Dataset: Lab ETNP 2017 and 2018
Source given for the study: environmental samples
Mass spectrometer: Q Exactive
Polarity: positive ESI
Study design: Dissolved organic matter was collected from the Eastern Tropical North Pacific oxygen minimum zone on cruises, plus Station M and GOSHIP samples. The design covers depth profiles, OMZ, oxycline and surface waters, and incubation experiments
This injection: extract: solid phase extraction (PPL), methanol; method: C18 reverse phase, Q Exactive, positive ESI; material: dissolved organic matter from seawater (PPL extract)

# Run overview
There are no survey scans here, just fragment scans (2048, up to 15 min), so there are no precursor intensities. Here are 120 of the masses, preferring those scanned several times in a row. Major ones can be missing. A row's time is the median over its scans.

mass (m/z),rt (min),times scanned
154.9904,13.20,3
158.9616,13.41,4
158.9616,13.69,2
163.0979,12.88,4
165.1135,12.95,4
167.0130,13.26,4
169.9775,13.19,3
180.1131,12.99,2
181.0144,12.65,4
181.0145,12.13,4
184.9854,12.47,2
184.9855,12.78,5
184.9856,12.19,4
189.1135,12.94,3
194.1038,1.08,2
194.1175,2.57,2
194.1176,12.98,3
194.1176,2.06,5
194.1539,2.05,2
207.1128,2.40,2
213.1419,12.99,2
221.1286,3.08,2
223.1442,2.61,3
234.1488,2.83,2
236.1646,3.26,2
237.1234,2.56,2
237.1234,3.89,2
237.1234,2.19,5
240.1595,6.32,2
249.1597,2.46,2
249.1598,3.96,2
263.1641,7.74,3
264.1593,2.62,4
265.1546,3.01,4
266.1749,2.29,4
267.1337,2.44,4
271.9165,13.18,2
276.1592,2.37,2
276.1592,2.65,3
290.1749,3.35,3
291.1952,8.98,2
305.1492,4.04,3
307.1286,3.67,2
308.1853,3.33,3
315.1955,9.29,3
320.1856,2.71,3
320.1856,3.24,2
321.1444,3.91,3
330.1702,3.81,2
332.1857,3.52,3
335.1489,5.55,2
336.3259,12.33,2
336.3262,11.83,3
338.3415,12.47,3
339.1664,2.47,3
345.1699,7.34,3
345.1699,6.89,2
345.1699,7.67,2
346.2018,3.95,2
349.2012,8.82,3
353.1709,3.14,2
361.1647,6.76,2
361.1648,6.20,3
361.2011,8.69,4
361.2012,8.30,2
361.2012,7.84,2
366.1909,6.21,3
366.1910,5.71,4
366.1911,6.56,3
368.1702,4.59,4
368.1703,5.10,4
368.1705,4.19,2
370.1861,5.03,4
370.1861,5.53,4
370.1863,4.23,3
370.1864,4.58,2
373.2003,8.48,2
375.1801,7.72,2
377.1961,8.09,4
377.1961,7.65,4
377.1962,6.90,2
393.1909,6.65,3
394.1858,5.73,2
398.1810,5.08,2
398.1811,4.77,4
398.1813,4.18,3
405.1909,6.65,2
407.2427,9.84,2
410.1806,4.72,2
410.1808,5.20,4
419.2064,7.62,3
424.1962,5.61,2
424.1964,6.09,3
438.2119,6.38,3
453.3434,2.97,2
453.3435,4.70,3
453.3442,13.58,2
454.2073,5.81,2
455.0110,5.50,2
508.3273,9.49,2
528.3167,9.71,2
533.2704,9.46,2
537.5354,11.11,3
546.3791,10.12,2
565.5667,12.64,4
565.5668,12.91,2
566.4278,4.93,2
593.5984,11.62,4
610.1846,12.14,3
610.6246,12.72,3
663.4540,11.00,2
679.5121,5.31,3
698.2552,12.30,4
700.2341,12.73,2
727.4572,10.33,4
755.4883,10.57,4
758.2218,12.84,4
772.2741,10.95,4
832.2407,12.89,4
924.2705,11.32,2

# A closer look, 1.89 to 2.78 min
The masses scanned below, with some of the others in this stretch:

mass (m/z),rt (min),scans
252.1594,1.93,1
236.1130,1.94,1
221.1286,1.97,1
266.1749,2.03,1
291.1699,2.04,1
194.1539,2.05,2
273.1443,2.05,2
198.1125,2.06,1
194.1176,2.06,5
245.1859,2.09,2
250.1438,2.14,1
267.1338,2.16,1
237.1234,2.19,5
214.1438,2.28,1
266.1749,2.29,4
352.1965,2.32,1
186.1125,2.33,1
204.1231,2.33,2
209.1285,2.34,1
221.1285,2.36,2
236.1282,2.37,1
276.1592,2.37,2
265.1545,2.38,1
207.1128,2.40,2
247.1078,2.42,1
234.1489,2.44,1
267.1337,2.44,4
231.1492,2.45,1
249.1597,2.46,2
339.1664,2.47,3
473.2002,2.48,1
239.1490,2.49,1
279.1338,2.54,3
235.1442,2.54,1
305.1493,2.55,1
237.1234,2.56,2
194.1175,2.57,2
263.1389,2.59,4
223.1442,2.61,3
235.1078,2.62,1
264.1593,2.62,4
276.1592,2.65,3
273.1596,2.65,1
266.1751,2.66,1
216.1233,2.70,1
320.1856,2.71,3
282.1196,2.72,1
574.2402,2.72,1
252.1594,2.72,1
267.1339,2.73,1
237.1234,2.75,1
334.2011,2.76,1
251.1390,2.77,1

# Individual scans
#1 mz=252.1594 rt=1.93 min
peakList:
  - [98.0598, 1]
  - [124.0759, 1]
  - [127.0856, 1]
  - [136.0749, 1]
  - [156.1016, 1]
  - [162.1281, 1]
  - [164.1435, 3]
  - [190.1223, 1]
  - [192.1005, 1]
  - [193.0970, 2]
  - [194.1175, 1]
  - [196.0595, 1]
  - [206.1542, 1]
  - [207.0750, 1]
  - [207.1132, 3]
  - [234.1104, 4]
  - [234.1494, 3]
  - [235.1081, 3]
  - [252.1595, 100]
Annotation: Best ion formula, uncertain: C14H22NO3+.

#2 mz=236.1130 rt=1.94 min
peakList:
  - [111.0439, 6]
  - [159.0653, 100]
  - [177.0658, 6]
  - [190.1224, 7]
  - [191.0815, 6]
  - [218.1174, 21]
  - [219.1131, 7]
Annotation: Likely triacetin, CC(=O)OCC(COC(C)=O)OC(C)=O (C9H14O6, [M+NH4]+). (p = 0.79).
Structure candidates for C9H14O6 [M+NH4]+, most likely first:
- triacetin, CC(=O)OCC(COC(C)=O)OC(C)=O 79%
- 1,1-diacetyloxypropan-2-yl acetate, CC(=O)OC(C)C(OC(C)=O)OC(C)=O 4%
- not listed 17%
Fragment ions:
- 159.0653 C7H11O4+ loss of C2H7NO2
- 111.0439 C6H7O2+

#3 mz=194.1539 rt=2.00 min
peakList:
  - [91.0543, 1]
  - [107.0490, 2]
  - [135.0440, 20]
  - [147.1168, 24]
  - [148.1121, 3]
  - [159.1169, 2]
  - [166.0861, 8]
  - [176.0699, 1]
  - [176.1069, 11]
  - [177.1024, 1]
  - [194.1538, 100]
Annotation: C12H20NO+; most likely C12H19NO as [M+H]+. No structure assigned.

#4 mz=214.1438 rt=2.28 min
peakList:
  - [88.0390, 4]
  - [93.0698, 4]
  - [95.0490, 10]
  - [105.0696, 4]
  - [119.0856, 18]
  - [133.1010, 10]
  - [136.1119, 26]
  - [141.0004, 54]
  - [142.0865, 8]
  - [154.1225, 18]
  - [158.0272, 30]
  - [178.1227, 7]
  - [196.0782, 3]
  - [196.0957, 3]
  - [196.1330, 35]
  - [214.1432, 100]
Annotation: C11H20NO3+; most likely C11H19NO3 as [M+H]+. No structure assigned. (p = 0.85).
Fragment ions:
- 214.1432 precursor
- 196.1330 C11H18NO2+ loss of H2O
- 178.1227 C11H16NO+ loss of 2 H2O
- 154.1225 C9H16NO+ loss of C2H4O2
- 142.0865 C7H12NO2+ loss of C4H8O
- 136.1119 C9H14N+ loss of C2H6O3
- 133.1010 C10H13+
- 119.0856 C9H11+
- 105.0696 C8H9+
- 95.0490 C6H7O+
- 93.0698 C7H9+
- 88.0390 C3H6NO2+

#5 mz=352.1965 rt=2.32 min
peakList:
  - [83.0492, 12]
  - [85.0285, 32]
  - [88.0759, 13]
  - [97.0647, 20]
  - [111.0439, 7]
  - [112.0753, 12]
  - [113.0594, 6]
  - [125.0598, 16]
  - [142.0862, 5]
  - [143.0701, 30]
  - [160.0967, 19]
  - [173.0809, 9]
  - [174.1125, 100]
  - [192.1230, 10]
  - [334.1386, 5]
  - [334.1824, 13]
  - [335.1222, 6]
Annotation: Best ion formula, uncertain: C15H30NO8+. (p = 0.90).
Fragment ions:
- 192.1230 C8H18NO4+
- 174.1125 C8H16NO3+
- 173.0809 C8H13O4+
- 160.0967 C7H14NO3+
- 143.0701 C7H11O3+
- 142.0862 C7H12NO2+
- 125.0598 C7H9O2+
- 113.0594 C6H9O2+
- 112.0753 C6H10NO+
- 111.0439 C6H7O2+
- 97.0647 C6H9O+
- 88.0759 C4H10NO+
- 85.0285 C4H5O2+
- 83.0492 C5H7O+

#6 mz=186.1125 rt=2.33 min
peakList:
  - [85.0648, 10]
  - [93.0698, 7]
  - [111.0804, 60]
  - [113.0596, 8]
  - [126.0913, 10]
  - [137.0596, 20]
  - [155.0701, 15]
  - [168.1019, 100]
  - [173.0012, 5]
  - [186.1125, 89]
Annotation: Ion formula C9H16NO3+; adduct and structure open. (p = 1.00).
Fragment ions:
- 186.1125 precursor
- 168.1019 C9H14NO2+ loss of H2O
- 155.0701 C8H11O3+ loss of CH5N
- 137.0596 C8H9O2+
- 126.0913 C7H12NO+ loss of C2H4O2
- 113.0596 C6H9O2+ loss of C3H7NO
- 111.0804 C7H11O+ loss of C2H5NO2
- 93.0698 C7H9+ loss of C2H7NO3
- 85.0648 C5H9O+

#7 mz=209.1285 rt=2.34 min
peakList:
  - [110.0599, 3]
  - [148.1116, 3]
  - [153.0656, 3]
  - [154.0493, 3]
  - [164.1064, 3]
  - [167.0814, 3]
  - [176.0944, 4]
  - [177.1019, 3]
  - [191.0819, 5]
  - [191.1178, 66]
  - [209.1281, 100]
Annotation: Ion formula C11H17N2O2+; adduct and structure open. (p = 0.99).
Fragment ions:
- 209.1281 precursor
- 191.1178 C11H15N2O+ loss of H2O
- 177.1019 C10H13N2O+ loss of CH4O
- 167.0814 C8H11N2O2+ loss of C3H6
- 164.1064 C10H14NO+ loss of CH3NO
- 153.0656 C7H9N2O2+ loss of C4H8
- 148.1116 C10H14N+ loss of CH3NO2
- 110.0599 C6H8NO+ loss of C5H9NO

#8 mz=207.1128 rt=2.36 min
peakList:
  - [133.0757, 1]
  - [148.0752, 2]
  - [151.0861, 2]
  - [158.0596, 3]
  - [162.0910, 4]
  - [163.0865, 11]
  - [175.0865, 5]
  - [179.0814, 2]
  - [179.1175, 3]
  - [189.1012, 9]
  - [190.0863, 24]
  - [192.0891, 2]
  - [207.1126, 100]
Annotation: Ion formula C11H15N2O2+; adduct and structure open. (p = 0.99).
Fragment ions:
- 207.1126 precursor
- 190.0863 C11H12NO2+ loss of NH3
- 179.1175 C10H15N2O+ loss of CO
- 179.0814 C9H11N2O2+ loss of C2H4
- 175.0865 C10H11N2O+ loss of CH4O
- 163.0865 C9H11N2O+ loss of C2H4O
- 162.0910 C10H12NO+ loss of CH3NO
- 158.0596 C10H8NO+
- 151.0861 C8H11N2O+ loss of C3H4O
- 148.0752 C9H10NO+ loss of C2H5NO
- 133.0757 C8H9N2+ loss of C3H6O2

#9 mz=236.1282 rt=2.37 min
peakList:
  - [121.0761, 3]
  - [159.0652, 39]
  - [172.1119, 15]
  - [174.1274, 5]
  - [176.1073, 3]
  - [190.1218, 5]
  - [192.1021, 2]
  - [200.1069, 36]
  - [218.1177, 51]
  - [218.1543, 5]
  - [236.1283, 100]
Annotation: Ion formula C13H18NO3+; adduct and structure open. (p = 0.99).
Fragment ions:
- 236.1283 precursor
- 218.1177 C13H16NO2+ loss of H2O
- 200.1069 C13H14NO+ loss of 2 H2O
- 192.1021 C11H14NO2+ loss of C2H4O
- 190.1218 C12H16NO+ loss of CH2O2
- 176.1073 C11H14NO+ loss of C2H4O2
- 174.1274 C12H16N+ loss of CH2O3
- 172.1119 C12H14N+ loss of CH2O2 + H2O

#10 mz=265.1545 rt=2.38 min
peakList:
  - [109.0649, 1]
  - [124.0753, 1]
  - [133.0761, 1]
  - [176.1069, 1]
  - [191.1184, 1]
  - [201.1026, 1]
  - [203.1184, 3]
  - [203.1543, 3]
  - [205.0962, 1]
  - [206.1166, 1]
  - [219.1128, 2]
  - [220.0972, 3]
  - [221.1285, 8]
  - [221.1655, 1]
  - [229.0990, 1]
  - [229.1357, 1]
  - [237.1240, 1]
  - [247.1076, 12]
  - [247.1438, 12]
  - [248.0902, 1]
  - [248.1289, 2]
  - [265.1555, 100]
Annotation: Ion formula C14H21N2O3+; adduct and structure open. (p = 0.99).
Fragment ions:
- 265.1555 precursor
- 248.1289 C14H18NO3+ loss of NH3
- 247.1438 C14H19N2O2+ loss of H2O
- 237.1240 C12H17N2O3+ loss of C2H4
- 221.1655 C13H21N2O+ loss of CO2
- 221.1285 C12H17N2O2+ loss of C2H4O
- 220.0972 C12H14NO3+ loss of C2H7N
- 219.1128 C12H15N2O2+ loss of C2H6O
- 206.1166 C12H16NO2+ loss of C2H5NO
- 205.0962 C11H13N2O2+ loss of C3H8O
- 203.1543 C13H19N2+ loss of CH2O3
- 203.1184 C12H15N2O+ loss of C2H6O2
- 201.1026 C12H13N2O+
- 191.1184 C11H15N2O+ loss of C3H6O2
- 176.1069 C11H14NO+ loss of C3H7NO2
- 133.0761 C8H9N2+
- 124.0753 C7H10NO+
- 109.0649 C7H9O+

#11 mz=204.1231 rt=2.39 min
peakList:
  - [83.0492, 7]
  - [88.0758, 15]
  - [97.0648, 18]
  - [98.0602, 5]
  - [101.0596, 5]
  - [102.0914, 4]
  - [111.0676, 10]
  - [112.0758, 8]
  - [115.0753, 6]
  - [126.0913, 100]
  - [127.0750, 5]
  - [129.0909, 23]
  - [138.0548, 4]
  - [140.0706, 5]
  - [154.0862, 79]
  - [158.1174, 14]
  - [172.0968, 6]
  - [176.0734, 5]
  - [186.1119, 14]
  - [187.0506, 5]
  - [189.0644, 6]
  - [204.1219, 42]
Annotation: Ion formula C9H18NO4+; adduct and structure open. (p = 1.00).
Fragment ions:
- 204.1219 precursor
- 186.1119 C9H16NO3+ loss of H2O
- 172.0968 C8H14NO3+ loss of CH4O
- 158.1174 C8H16NO2+ loss of CH2O2
- 154.0862 C8H12NO2+
- 140.0706 C7H10NO2+
- 138.0548 C7H8NO2+
- 129.0909 C7H13O2+ loss of C2H5NO2
- 127.0750 C7H11O2+ loss of C2H7NO2
- 126.0913 C7H12NO+ loss of C2H6O3
- 115.0753 C6H11O2+ loss of C3H7NO2
- 112.0758 C6H10NO+ loss of C3H8O3
- 102.0914 C5H12NO+
- 101.0596 C5H9O2+
- 98.0602 C5H8NO+
- 97.0648 C6H9O+
- 88.0758 C4H10NO+
- 83.0492 C5H7O+

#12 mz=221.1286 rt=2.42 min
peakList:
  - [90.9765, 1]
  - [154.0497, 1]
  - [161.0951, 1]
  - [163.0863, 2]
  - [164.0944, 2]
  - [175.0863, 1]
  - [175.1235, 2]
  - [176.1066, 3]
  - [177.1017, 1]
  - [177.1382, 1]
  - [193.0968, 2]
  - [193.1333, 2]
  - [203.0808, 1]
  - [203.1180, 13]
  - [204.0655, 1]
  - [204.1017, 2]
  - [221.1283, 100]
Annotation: Ion formula C12H17N2O2+; adduct and structure open. This scan alone may not settle the call. (p = 0.97).
Fragment ions:
- 221.1283 precursor
- 204.1017 C12H14NO2+ loss of NH3
- 203.1180 C12H15N2O+ loss of H2O
- 193.1333 C11H17N2O+ loss of CO
- 193.0968 C10H13N2O2+ loss of C2H4
- 177.1382 C11H17N2+ loss of CO2
- 177.1017 C10H13N2O+ loss of C2H4O
- 176.1066 C11H14NO+ loss of CH3NO
- 175.1235 C11H15N2+ loss of CH2O2
- 175.0863 C10H11N2O+ loss of C2H6O
- 164.0944 C9H12N2O+•
- 163.0863 C9H11N2O+ loss of C3H6O

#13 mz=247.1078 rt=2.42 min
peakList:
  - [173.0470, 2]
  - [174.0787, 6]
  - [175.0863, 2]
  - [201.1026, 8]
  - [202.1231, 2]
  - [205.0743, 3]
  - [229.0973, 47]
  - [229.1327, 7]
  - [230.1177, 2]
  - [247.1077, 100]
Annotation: Ion formula C13H15N2O3+; adduct and structure open. (p = 1.00).
Fragment ions:
- 247.1077 precursor
- 229.0973 C13H13N2O2+ loss of H2O
- 201.1026 C12H13N2O+ loss of CH2O2
- 175.0863 C10H11N2O+ loss of C3H4O2
- 174.0787 C10H10N2O+•

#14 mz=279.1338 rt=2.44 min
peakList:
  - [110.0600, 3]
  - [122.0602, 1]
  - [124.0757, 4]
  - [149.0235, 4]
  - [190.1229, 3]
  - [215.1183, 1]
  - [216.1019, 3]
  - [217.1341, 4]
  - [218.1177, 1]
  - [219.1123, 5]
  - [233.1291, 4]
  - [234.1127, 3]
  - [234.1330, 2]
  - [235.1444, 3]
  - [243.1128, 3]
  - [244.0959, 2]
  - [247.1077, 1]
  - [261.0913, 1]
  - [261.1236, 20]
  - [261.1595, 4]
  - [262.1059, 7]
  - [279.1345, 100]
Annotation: Ion formula C14H19N2O4+; adduct and structure open. (p = 0.95).
Fragment ions:
- 279.1345 precursor
- 261.1236 C14H17N2O3+ loss of H2O
- 247.1077 C13H15N2O3+ loss of CH4O
- 244.0959 C14H14NO3+ loss of H2O + NH3
- 243.1128 C14H15N2O2+ loss of 2 H2O
- 235.1444 C13H19N2O2+ loss of CO2
- 234.1127 C13H16NO3+ loss of CH3NO
- 233.1291 C13H17N2O2+ loss of CH2O2
- 219.1123 C12H15N2O2+ loss of C2H4O2
- 218.1177 C13H16NO2+ loss of CH3NO2
- 217.1341 C13H17N2O+ loss of CH2O3
- 216.1019 C13H14NO2+ loss of CH5NO2
- 215.1183 C13H15N2O+ loss of CH2O2 + H2O
- 190.1229 C12H16NO+ loss of C2H3NO3
- 149.0235 C8H5O3+
- 124.0757 C7H10NO+
- 122.0602 C7H8NO+
- 110.0600 C6H8NO+

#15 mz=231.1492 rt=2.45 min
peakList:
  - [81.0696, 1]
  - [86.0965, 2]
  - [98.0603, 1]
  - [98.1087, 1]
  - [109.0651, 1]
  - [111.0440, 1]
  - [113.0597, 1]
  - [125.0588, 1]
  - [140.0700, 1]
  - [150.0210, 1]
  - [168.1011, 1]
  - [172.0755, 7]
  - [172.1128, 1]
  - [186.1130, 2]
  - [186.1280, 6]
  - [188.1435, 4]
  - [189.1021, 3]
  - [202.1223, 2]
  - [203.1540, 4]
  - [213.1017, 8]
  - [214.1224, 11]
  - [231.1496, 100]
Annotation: Ion formula C14H19N2O+; adduct and structure open. (p = 0.97).
Fragment ions:
- 231.1496 precursor
- 214.1224 C14H16NO+ loss of NH3
- 203.1540 C13H19N2+ loss of CO
- 202.1223 C13H16NO+ loss of CH3N
- 189.1021 C11H13N2O+ loss of C3H6
- 188.1435 C13H18N+ loss of HNCO
- 186.1280 C13H16N+ loss of CH3NO
- 172.1128 C12H14N+ loss of C2H5NO
- 172.0755 C11H10NO+ loss of C3H9N
- 109.0651 C7H9O+
- 98.0603 C5H8NO+
- 86.0965 C5H12N+
- 81.0696 C6H9+

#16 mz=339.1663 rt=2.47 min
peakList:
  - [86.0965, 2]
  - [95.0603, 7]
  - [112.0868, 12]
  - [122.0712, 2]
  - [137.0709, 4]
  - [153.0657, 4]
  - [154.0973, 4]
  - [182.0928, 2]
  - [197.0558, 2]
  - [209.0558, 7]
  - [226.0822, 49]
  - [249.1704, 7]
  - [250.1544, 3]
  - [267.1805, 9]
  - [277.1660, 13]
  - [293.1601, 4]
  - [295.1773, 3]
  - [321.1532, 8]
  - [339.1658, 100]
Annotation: Best ion formula, uncertain: C15H23N4O5+. (p = 0.81).
Fragment ions:
- 339.1658 precursor
- 295.1773 C14H23N4O3+ loss of CO2
- 293.1601 C14H21N4O3+ loss of CH2O2
- 277.1660 C14H21N4O2+ loss of CH2O3
- 250.1544 C13H20N3O2+ loss of C2H3NO3
- 249.1704 C13H21N4O+ loss of C2H2O4
- 226.0822 C9H12N3O4+
- 209.0558 C9H9N2O4+
- 197.0558 C8H9N2O4+
- 182.0928 C8H12N3O2+
- 154.0973 C7H12N3O+
- 153.0657 C7H9N2O2+
- 137.0709 C7H9N2O+
- 122.0712 C6H8N3+
- 112.0868 C5H10N3+
- 95.0603 C5H7N2+
- 86.0965 C5H12N+

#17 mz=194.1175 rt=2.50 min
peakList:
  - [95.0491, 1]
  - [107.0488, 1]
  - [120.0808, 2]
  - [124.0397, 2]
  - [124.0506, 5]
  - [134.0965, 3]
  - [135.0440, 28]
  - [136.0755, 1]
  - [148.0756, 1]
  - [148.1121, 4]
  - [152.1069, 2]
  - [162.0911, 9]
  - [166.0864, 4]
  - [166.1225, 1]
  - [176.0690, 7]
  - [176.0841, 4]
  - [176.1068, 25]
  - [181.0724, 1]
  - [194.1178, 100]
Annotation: Ion formula C11H16NO2+; adduct and structure open. (p = 1.00).
Fragment ions:
- 194.1178 precursor
- 176.1068 C11H14NO+ loss of H2O
- 176.0841 C11H12O2+•
- 166.1225 C10H16NO+ loss of CO
- 166.0864 C9H12NO2+ loss of C2H4
- 162.0911 C10H12NO+ loss of CH4O
- 152.1069 C9H14NO+ loss of C2H2O
- 148.1121 C10H14N+ loss of CH2O2
- 148.0756 C9H10NO+ loss of C2H6O
- 136.0755 C8H10NO+ loss of C3H6O
- 135.0440 C8H7O2+ loss of C3H9N
- 134.0965 C9H12N+ loss of C2H4O2
- 124.0397 C6H6NO2+ loss of C5H10
- 120.0808 C8H10N+ loss of C3H6O2
- 107.0488 C7H7O+ loss of C4H9NO
- 95.0491 C6H7O+ loss of C5H9NO

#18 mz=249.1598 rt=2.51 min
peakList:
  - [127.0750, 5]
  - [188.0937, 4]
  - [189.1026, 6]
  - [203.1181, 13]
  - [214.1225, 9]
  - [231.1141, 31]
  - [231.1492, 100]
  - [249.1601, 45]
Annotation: C14H21N2O2+; most likely C14H20N2O2 as [M+H]+. No structure assigned. (p = 0.72).
Fragment ions:
- 249.1601 precursor
- 231.1492 C14H19N2O+ loss of H2O
- 214.1225 C14H16NO+ loss of H2O + NH3
- 203.1181 C12H15N2O+ loss of C2H6O
- 189.1026 C11H13N2O+ loss of C3H8O
- 127.0750 C7H11O2+

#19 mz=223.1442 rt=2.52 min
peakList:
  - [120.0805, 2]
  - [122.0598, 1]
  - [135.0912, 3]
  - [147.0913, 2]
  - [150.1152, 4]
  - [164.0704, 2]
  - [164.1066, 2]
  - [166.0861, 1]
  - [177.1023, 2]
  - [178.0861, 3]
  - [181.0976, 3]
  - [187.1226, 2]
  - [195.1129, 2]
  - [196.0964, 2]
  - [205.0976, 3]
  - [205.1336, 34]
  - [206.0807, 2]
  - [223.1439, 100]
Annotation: Ion formula C12H19N2O2+; adduct and structure open. (p = 1.00).
Fragment ions:
- 223.1439 precursor
- 205.1336 C12H17N2O+ loss of H2O
- 195.1129 C10H15N2O2+ loss of C2H4
- 187.1226 C12H15N2+ loss of 2 H2O
- 181.0976 C9H13N2O2+ loss of C3H6
- 178.0861 C10H12NO2+ loss of C2H7N
- 177.1023 C10H13N2O+ loss of C2H6O
- 166.0861 C9H12NO2+ loss of C3H7N
- 164.1066 C10H14NO+ loss of C2H5NO
- 164.0704 C9H10NO2+ loss of C3H9N
- 150.1152 C9H14N2+•
- 147.0913 C9H11N2+ loss of C3H8O2
- 135.0912 C8H11N2+ loss of C4H8O2
- 122.0598 C7H8NO+
- 120.0805 C8H10N+

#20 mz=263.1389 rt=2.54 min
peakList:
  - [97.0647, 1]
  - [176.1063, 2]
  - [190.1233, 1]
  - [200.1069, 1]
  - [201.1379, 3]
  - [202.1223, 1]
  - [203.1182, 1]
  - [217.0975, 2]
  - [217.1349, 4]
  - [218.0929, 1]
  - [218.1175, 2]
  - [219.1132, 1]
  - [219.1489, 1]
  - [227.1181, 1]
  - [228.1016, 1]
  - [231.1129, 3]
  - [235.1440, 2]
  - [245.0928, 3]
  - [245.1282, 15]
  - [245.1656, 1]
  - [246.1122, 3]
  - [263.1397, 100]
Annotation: Ion formula C14H19N2O3+; adduct and structure open. (p = 0.99).
Fragment ions:
- 263.1397 precursor
- 246.1122 C14H16NO3+ loss of NH3
- 245.1282 C14H17N2O2+ loss of H2O
- 235.1440 C13H19N2O2+ loss of CO
- 231.1129 C13H15N2O2+ loss of CH4O
- 228.1016 C14H14NO2+ loss of H2O + NH3
- 227.1181 C14H15N2O+ loss of 2 H2O
- 219.1489 C13H19N2O+ loss of CO2
- 219.1132 C12H15N2O2+ loss of C2H4O
- 218.1175 C13H16NO2+ loss of CH3NO
- 217.0975 C12H13N2O2+ loss of C2H6O
- 203.1182 C12H15N2O+ loss of C2H4O2
- 202.1223 C13H16NO+ loss of CH3NO2
- 201.1379 C13H17N2+ loss of CH2O3
- 200.1069 C13H14NO+ loss of CH5NO2
- 190.1233 C12H16NO+ loss of C2H3NO2
- 176.1063 C11H14NO+ loss of C3H5NO2
- 97.0647 C6H9O+

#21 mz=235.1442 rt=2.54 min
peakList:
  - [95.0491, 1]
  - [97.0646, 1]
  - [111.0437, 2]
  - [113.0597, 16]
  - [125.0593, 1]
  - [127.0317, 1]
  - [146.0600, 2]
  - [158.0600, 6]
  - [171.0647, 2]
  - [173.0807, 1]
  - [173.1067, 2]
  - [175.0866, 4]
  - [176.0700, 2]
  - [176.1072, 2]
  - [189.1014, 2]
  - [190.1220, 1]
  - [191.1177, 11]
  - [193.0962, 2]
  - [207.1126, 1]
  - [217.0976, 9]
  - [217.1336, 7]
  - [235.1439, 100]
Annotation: Ion formula C13H19N2O2+; adduct and structure open. (p = 0.90).
Fragment ions:
- 235.1439 precursor
- 217.1336 C13H17N2O+ loss of H2O
- 207.1126 C11H15N2O2+ loss of C2H4
- 193.0962 C10H13N2O2+ loss of C3H6
- 191.1177 C11H15N2O+ loss of C2H4O
- 190.1220 C12H16NO+ loss of CH3NO
- 189.1014 C11H13N2O+ loss of C2H6O
- 176.1072 C11H14NO+ loss of C2H5NO
- 176.0700 C10H10NO2+ loss of C3H9N
- 175.0866 C10H11N2O+ loss of C3H8O
- 173.1067 C11H13N2+ loss of C2H6O2
- 158.0600 C10H8NO+
- 146.0600 C9H8NO+ loss of C4H11NO
- 125.0593 C7H9O2+
- 113.0597 C6H9O2+
- 111.0437 C6H7O2+
- 97.0646 C6H9O+
- 95.0491 C6H7O+

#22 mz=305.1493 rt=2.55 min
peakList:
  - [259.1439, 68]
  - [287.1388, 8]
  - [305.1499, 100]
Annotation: Ion formula C16H21N2O4+; adduct and structure open. (p = 1.00).
Structure candidates for C16H20N2O4 [M+H]+, most likely first:
- O=C1CC2OCC=C3CN4CCC5(C(=O)O)C(N1)C2C3CC45 6%
- CCC1=C(C=C2NC(=O)C(CCC(=O)O)=C2C)NC(=O)C1C 5%
- CCC1C(=O)NC(C=C2NC(=O)C(CCC(=O)O)=C2C)=C1C 4%
- not listed 85%
Fragment ions:
- 305.1499 precursor
- 287.1388 C16H19N2O3+ loss of H2O
- 259.1439 C15H19N2O2+ loss of CH2O2

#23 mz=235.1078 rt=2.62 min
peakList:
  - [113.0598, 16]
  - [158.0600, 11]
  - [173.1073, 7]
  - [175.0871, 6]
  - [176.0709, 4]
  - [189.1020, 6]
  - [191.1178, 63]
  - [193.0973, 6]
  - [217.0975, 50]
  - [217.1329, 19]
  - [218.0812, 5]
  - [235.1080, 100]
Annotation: Ion formula C12H15N2O3+; adduct and structure open. (p = 1.00).
Fragment ions:
- 235.1080 precursor
- 218.0812 C12H12NO3+ loss of NH3
- 217.0975 C12H13N2O2+ loss of H2O
- 193.0973 C10H13N2O2+ loss of C2H2O
- 191.1178 C11H15N2O+ loss of CO2
- 189.1020 C11H13N2O+ loss of CH2O2
- 176.0709 C10H10NO2+ loss of C2H5NO
- 175.0871 C10H11N2O+ loss of C2H4O2
- 173.1073 C11H13N2+ loss of CH2O3
- 158.0600 C10H8NO+ loss of C2H7NO2
- 113.0598 C6H9O2+

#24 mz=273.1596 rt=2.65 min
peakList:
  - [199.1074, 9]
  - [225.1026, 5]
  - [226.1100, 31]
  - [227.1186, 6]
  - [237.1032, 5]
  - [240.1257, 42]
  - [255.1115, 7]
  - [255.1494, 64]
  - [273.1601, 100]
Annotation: C16H21N2O2+; most likely C16H20N2O2 as [M+H]+. No structure assigned. (p = 0.93).
Fragment ions:
- 273.1601 precursor
- 255.1494 C16H19N2O+ loss of H2O
- 240.1257 C15H16N2O+•
- 227.1186 C14H15N2O+ loss of C2H6O
- 226.1100 C14H14N2O+•
- 225.1026 C14H13N2O+

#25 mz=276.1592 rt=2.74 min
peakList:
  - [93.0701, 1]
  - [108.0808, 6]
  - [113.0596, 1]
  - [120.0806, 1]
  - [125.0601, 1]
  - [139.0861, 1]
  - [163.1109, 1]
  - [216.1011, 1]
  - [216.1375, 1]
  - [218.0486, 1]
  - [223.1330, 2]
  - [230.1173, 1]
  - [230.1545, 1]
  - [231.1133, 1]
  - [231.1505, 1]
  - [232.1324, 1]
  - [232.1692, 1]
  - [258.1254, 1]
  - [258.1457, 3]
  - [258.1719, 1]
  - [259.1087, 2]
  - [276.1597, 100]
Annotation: Ion formula C16H22NO3+; adduct and structure open. (p = 1.00).
Structure candidates for C16H21NO3 [M+H]+, most likely first:
- Annotine, CC12CC34C5CCCN3CC=CC4(O)C1CC5OC2=O 13%
- O=C1CC2=C(CCCN3CCC4=CCC(O)CC423)CO1 6%
- Annotinine, CC1CC23C4CCCN2CC2OC2C13C1CC4OC1=O 4%
- not listed 77%
Fragment ions:
- 276.1597 precursor
- 258.1254 C16H18O3+•
- 232.1692 C15H22NO+ loss of CO2
- 232.1324 C14H18NO2+ loss of C2H4O
- 230.1545 C15H20NO+ loss of CH2O2
- 230.1173 C14H16NO2+ loss of C2H6O
- 223.1330 C13H19O3+ loss of C3H3N
- 216.1375 C14H18NO+ loss of C2H4O2
- 216.1011 C13H14NO2+ loss of C3H8O
- 163.1109 C11H15O+
- 125.0601 C7H9O2+
- 120.0806 C8H10N+
- 113.0596 C6H9O2+
- 108.0808 C7H10N+
- 93.0701 C7H9+

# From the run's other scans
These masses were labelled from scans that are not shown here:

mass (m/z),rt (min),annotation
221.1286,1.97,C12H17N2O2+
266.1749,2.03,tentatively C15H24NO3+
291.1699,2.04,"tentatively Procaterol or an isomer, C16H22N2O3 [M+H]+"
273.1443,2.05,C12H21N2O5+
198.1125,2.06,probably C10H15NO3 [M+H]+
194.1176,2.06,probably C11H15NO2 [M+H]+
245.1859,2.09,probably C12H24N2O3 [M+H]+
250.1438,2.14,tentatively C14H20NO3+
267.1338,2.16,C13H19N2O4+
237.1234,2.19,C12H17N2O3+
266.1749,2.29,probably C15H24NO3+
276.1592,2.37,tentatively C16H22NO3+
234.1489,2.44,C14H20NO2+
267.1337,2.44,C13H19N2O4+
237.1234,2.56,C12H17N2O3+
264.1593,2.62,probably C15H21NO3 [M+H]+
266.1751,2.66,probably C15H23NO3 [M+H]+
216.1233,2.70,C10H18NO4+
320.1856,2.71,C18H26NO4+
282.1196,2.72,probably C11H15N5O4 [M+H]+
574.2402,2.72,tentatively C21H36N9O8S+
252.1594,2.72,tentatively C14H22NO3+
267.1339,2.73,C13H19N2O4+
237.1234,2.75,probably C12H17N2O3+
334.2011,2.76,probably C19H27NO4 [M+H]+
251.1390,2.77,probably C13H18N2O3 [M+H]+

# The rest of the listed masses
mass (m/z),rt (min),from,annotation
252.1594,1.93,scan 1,tentatively C14H22NO3+
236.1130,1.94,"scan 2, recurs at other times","likely triacetin, C9H14O6 [M+NH4]+ (perhaps background, or a peak's tail)"
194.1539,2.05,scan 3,probably C12H19NO [M+H]+
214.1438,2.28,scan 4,probably C11H19NO3 [M+H]+
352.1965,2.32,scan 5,tentatively C15H30NO8+
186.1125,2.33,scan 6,C9H16NO3+
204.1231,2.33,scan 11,C9H18NO4+
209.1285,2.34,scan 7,C11H17N2O2+
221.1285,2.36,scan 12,probably C12H17N2O2+
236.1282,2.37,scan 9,C13H18NO3+
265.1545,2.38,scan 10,C14H21N2O3+
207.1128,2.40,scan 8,C11H15N2O2+
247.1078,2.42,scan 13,C13H15N2O3+
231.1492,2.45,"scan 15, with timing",probably [M+H-H2O]+ of the molecule that gives 249.1597 (C14H20N2O2)
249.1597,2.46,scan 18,probably C14H20N2O2 [M+H]+
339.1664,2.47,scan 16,tentatively C15H23N4O5+
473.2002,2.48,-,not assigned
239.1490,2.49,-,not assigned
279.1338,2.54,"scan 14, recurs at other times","C14H19N2O4+ (perhaps background, or a peak's tail)"
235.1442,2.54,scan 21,C13H19N2O2+
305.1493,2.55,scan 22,C16H21N2O4+
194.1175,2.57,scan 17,C11H16NO2+
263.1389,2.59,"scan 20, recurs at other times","C14H19N2O3+ (perhaps background, or a peak's tail)"
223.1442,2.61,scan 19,C12H19N2O2+
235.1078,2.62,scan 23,C12H15N2O3+
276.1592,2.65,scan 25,C16H22NO3+
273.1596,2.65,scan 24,probably C16H20N2O2 [M+H]+

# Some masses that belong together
- At 2.46 min, 2 masses probably come from one molecule, C14H20N2O2: 249.1597 [M+H]+ and 231.1492 [M+H-H2O]+.